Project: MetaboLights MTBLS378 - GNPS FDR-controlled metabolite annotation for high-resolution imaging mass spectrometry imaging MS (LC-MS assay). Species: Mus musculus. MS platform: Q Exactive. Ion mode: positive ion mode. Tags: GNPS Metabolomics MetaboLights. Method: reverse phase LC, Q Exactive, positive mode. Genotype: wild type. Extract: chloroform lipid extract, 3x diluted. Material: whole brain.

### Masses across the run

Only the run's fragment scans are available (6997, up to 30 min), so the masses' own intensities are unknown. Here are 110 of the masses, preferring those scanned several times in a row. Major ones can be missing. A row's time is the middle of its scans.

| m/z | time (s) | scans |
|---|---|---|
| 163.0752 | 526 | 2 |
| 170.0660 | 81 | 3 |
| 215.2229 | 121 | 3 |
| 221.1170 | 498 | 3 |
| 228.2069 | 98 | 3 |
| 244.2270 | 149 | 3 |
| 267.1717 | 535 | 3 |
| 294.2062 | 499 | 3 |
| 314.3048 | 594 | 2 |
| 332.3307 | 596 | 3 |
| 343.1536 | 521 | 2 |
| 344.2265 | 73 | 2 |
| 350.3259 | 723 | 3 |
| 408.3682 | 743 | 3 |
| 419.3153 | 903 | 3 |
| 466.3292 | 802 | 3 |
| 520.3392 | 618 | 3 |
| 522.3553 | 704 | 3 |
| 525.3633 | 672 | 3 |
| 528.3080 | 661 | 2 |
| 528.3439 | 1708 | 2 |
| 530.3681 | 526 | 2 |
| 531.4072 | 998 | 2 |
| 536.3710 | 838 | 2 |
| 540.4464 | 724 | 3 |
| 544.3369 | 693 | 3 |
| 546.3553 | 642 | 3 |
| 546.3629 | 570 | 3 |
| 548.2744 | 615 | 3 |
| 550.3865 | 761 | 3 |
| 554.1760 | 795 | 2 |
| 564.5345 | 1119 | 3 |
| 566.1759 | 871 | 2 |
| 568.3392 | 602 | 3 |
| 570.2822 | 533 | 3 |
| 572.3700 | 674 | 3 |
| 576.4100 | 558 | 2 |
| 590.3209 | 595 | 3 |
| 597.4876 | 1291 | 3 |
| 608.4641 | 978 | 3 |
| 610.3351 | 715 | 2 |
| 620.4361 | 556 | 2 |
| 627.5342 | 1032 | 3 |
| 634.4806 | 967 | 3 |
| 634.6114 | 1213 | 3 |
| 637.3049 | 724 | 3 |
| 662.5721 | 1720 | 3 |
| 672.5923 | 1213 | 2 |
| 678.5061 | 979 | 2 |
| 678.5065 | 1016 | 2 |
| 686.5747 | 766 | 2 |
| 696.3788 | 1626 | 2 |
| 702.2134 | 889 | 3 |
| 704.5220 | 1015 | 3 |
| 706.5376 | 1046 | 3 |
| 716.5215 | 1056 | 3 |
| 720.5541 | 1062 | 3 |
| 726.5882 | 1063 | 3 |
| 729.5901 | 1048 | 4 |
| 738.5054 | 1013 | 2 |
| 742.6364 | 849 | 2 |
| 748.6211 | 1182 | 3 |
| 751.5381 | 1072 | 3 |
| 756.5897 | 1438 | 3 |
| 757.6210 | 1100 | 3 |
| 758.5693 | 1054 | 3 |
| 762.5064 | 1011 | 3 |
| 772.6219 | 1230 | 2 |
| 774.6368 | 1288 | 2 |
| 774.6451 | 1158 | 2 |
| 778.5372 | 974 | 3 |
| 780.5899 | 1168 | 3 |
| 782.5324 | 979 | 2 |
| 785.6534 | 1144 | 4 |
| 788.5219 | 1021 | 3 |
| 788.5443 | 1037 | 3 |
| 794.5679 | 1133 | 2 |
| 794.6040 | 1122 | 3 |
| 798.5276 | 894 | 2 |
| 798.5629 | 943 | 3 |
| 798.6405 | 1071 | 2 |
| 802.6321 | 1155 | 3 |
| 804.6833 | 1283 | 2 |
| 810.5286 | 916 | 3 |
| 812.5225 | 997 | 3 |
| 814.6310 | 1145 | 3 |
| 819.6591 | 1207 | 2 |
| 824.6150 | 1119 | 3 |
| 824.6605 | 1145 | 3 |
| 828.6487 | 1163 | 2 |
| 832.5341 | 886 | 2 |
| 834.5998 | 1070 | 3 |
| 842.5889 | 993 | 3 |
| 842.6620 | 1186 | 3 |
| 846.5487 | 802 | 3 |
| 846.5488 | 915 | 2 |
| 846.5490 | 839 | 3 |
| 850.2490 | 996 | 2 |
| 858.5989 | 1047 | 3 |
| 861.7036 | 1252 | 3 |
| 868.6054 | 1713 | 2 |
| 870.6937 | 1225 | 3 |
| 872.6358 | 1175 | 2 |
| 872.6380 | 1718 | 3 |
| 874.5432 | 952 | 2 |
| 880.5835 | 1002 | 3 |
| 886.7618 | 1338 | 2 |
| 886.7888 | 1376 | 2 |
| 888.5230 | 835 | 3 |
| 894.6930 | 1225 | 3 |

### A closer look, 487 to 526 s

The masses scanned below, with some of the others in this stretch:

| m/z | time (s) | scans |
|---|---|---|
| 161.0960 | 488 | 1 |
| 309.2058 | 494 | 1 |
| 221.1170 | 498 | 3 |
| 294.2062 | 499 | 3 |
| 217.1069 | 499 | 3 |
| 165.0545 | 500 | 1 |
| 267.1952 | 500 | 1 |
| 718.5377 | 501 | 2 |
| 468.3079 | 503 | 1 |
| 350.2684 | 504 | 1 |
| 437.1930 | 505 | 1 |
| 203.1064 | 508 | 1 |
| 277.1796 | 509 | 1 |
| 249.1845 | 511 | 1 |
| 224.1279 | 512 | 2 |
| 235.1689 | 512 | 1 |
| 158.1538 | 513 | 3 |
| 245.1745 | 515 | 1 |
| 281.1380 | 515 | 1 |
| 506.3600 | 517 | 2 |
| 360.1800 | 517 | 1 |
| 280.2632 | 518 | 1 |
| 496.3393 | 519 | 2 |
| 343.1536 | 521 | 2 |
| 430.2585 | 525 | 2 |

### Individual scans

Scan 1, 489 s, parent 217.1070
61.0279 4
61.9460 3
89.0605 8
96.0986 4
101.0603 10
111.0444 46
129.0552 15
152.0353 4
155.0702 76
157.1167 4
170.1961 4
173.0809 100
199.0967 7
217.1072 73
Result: [M+H]+ of C10H16O5; best candidate, uncertain: Lactone G (AA-DEG), O=C1CCCCC(=O)OCCOCCO1. A better scan would help confirm this.
Possible structures for C10H16O5 [M+H]+ (probability): Lactone G (AA-DEG), O=C1CCCCC(=O)OCCOCCO1 (0.58); not listed (0.42)
Peaks: 89.0605 C4H9O2+; 101.0603 C5H9O2+; 111.0444 C6H7O2+; 129.0552 C6H9O3+ loss of C4H8O2; 155.0702 C8H11O3+ loss of C2H6O2; 173.0809 C8H13O4+ loss of C2H4O; 199.0967 C10H15O4+ loss of H2O; 217.1072 C10H17O5+ (precursor)

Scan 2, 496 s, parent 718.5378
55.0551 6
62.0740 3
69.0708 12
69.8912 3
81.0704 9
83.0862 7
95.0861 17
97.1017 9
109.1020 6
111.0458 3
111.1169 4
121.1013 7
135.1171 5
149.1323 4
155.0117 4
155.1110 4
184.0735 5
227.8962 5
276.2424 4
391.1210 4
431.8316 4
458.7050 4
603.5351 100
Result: Composition C39H77NO8P+; not identified further.
Peaks: 55.0551 C4H7+; 69.0708 C5H9+; 81.0704 C6H9+; 83.0862 C6H11+; 95.0861 C7H11+; 97.1017 C7H13+; 109.1020 C8H13+; 111.1169 C8H15+; 121.1013 C9H13+; 135.1171 C10H15+

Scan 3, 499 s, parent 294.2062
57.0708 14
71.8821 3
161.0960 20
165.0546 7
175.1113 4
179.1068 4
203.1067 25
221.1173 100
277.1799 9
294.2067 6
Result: Composition C17H28NO3+; not identified further. Likely class: Benzene and substituted derivatives.
Peaks: 57.0708 C4H9+; 161.0960 C11H13O+; 165.0546 C9H9O3+; 179.1068 C11H15O2+; 221.1173 C13H17O3+ loss of C4H11N; 277.1799 C17H25O3+ loss of NH3; 294.2067 C17H28NO3+ (precursor)

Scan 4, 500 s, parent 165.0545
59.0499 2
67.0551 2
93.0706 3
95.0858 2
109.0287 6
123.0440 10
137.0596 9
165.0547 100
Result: Composition C9H9O3+; not identified further.
Peaks: 67.0551 C5H7+ loss of C4H2O3; 93.0706 C7H9+ loss of C2O3; 109.0287 C6H5O2+ loss of C3H4O; 123.0440 C7H7O2+ loss of C2H2O; 137.0596 C8H9O2+ loss of CO; 165.0547 C9H9O3+ (precursor)

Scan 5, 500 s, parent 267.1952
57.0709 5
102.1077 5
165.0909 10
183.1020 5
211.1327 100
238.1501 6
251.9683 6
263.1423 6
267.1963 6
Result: C16H27O3+; most likely C16H26O3 as [M+H]+. No structure assigned.

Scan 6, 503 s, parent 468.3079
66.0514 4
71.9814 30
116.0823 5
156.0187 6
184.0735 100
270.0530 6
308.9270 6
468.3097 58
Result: Composition C22H47NO7P+; not identified further. Likely class: Glycerophospholipids.

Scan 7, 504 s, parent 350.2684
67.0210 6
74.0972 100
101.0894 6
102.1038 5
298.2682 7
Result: Ion formula probably C21H36NO3+.
Peaks: 74.0972 C4H12N+

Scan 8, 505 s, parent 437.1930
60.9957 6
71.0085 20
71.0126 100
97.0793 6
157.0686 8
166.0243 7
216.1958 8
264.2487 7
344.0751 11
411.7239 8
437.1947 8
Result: Ion formula probably C24H30NaO6+.
Peaks: 71.0126 C3H3O2+; 437.1947 C24H30NaO6+ (precursor)

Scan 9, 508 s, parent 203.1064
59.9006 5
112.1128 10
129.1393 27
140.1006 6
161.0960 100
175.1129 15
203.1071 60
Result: C13H15O2+; most likely C13H14O2 as [M+H]+. No structure assigned.
Possible structures for C13H14O2 [M+H]+ (probability): octadecanoyl-[ACP], C=C(C)C1Cc2cc(C(C)=O)ccc2O1 (0.16); CC(=O)c1ccc2c(c1)C=CC(C)(C)O2 (0.09); not listed (0.75)
Peaks: 161.0960 C11H13O+ loss of C2H2O; 175.1129 C12H15O+ loss of CO; 203.1071 C13H15O2+ (precursor)

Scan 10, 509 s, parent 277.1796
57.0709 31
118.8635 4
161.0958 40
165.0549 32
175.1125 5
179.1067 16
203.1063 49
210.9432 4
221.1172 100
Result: Composition C17H25O3+; not identified further.
Possible structures for C17H24O3 [M+H]+ (probability): CC(C)(C)C1=CC(=CC(=O)CO)C=C(C(C)(C)C)C1=O (0.10); not listed (0.90)
Peaks: 57.0709 C4H9+; 161.0958 C11H13O+; 165.0549 C9H9O3+; 175.1125 C12H15O+; 179.1067 C11H15O2+ loss of C6H10O; 221.1172 C13H17O3+ loss of C4H8

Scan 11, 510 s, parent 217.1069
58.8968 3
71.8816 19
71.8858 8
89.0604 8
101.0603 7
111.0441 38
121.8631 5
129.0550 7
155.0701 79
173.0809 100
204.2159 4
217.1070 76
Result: [M+H]+ of C10H16O5; best candidate, uncertain: Lactone G (AA-DEG), O=C1CCCCC(=O)OCCOCCO1. A better scan would help confirm this.
Possible structures (probability): Lactone G (AA-DEG), O=C1CCCCC(=O)OCCOCCO1 as [M+H]+ (0.63); bis(2-hydroxyethyl) hexanedioate, O=C(CCCCC(=O)OCCO)OCCO as [M+H-H2O]+ (0.06); 6-[2-(2-hydroxyethoxy)ethoxy]-6-oxohexanoic acid, O=C(O)CCCCC(=O)OCCOCCO as [M+H-H2O]+ (0.05); not listed (0.26)
Peaks: 89.0604 C4H9O2+; 101.0603 C5H9O2+; 111.0441 C6H7O2+; 129.0550 C6H9O3+ loss of C4H8O2; 155.0701 C8H11O3+ loss of C2H6O2; 173.0809 C8H13O4+ loss of C2H4O; 217.1070 C10H17O5+ (precursor)

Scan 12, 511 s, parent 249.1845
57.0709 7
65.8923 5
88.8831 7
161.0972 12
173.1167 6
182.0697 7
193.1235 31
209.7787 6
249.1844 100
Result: [M+H]+ of C16H24O2; best candidate, uncertain: 3',5'-Bis(tert-butyl)-4'-hydroxyacetophenone, CC(=O)c1cc(C(C)(C)C)c(O)c(C(C)(C)C)c1.
Possible structures for C16H24O2 [M+H]+ (probability): 3',5'-Bis(tert-butyl)-4'-hydroxyacetophenone, CC(=O)c1cc(C(C)(C)C)c(O)c(C(C)(C)C)c1 (0.57); CCC(C)(C)C1=CC(=O)C=C(CC(C)(C)C)C1=O (0.04); COC=C1C=CC(=O)C(C(C)(C)C)=C1C(C)(C)C (0.04); not listed (0.35)
Peaks: 57.0709 C4H9+; 161.0972 C11H13O+ loss of C5H12O; 193.1235 C12H17O2+ loss of C4H8; 249.1844 C16H25O2+ (precursor)

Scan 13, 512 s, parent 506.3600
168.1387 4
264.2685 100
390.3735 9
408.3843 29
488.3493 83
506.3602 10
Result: Probably CerP 26:1;O2, C26H52NO6P, as [M+H]+. A better scan would help confirm this.
Peaks: 264.2685 C18H34N+; 408.3843 C26H50NO2+ loss of H3PO4; 506.3602 C26H53NO6P+ (precursor)

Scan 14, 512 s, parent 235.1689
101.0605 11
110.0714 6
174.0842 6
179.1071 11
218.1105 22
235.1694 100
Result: C15H23O2+; most likely C15H22O2 as [M+H]+. No structure assigned.

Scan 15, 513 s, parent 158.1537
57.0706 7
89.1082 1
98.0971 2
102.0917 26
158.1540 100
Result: C9H20NO+; most likely C9H19NO as [M+H]+. No structure assigned.
Peaks: 57.0706 C4H9+; 98.0971 C6H12N+ loss of C3H8O; 102.0917 C5H12NO+ loss of C4H8; 158.1540 C9H20NO+ (precursor)

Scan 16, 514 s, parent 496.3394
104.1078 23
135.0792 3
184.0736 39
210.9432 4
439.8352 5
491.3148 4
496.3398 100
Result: Fragments are those of a lysophosphatidylcholine. Mass fits LPC 16:0, C24H50NO7P, as [M+H]+.
Peaks: 104.1078 C5H14NO+; 496.3398 C24H51NO7P+ (precursor)

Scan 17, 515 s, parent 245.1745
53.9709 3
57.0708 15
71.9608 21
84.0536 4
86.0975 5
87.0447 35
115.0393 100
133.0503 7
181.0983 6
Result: C13H25O4+; most likely C13H24O4 as [M+H]+. No structure assigned. Likely class: Fatty Acyls.
Peaks: 57.0708 C4H9+; 87.0447 C4H7O2+; 115.0393 C5H7O3+; 133.0503 C5H9O4+

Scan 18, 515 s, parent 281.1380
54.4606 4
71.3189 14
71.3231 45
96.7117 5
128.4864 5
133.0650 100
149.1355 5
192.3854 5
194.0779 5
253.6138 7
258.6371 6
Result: Composition C15H21O5+; not identified further.
Peaks: 133.0650 C9H9O+

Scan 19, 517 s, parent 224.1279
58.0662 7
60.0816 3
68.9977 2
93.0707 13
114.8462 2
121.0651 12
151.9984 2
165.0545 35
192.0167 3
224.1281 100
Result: Composition C12H18NO3+; not identified further.
Peaks: 58.0662 C3H8N+; 60.0816 C3H10N+; 68.9977 C3HO2+; 93.0707 C7H9+; 121.0651 C8H9O+; 165.0545 C9H9O3+ loss of C3H9N; 224.1281 C12H18NO3+ (precursor)

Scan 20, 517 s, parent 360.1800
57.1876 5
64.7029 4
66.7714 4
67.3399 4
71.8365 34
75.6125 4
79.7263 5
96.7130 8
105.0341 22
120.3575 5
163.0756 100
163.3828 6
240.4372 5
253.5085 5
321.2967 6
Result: Composition C20H26NO5+; not identified further.
Peaks: 105.0341 C7H5O+; 163.0756 C10H11O2+

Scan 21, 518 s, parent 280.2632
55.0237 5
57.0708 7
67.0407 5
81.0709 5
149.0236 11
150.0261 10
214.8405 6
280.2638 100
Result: Ion formula probably C18H34NO+. The call may need more than this one scan.

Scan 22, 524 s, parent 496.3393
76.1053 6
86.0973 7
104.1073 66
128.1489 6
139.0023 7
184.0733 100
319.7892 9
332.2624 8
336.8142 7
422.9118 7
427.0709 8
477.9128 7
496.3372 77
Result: Lipid: LPC 16:0 (C24H50NO7P, [M+H]+).
Peaks: 86.0973 C5H12N+; 104.1073 C5H14NO+; 496.3372 C24H51NO7P+ (precursor)

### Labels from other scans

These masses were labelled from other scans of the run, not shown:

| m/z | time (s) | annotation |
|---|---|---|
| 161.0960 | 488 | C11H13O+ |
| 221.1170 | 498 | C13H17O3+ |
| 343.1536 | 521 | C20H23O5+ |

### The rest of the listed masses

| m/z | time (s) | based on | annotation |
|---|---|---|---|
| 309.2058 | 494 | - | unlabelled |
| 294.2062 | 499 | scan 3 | C17H28NO3+ |
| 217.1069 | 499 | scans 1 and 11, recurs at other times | tentatively Lactone G (AA-DEG), C10H16O5 [M+H]+, usually a lab contaminant (perhaps background, or a peak's tail) |
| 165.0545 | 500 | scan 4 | C9H9O3+ |
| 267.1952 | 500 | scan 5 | probably C16H26O3 [M+H]+ |
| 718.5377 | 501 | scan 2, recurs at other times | C39H77NO8P+ (perhaps background, or a peak's tail) |
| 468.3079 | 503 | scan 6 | C22H47NO7P+ |
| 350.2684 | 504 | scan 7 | tentatively C21H36NO3+ |
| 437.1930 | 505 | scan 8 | tentatively C24H30NaO6+ |
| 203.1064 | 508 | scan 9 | probably C13H14O2 [M+H]+ |
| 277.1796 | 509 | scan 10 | C17H25O3+ |
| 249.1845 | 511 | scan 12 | tentatively 3',5'-Bis(tert-butyl)-4'-hydroxyacetophenone, C16H24O2 [M+H]+, usually a lab contaminant |
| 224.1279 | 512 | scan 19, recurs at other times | C12H18NO3+ (perhaps background, or a peak's tail) |
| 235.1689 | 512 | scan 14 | probably C15H22O2 [M+H]+ |
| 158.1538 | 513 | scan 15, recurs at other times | probably C9H19NO [M+H]+ (perhaps background, or a peak's tail) |
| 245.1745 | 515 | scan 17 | probably C13H24O4 [M+H]+ |
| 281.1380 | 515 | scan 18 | C15H21O5+ |
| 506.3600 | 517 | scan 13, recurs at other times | likely CerP 26:1;O2, C26H52NO6P [M+H]+, often an added standard (perhaps background, or a peak's tail) |
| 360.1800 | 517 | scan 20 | C20H26NO5+ |
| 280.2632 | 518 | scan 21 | tentatively C18H34NO+ |
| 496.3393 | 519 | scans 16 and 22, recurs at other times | LPC 16:0, C24H50NO7P [M+H]+ (perhaps background, or a peak's tail) |
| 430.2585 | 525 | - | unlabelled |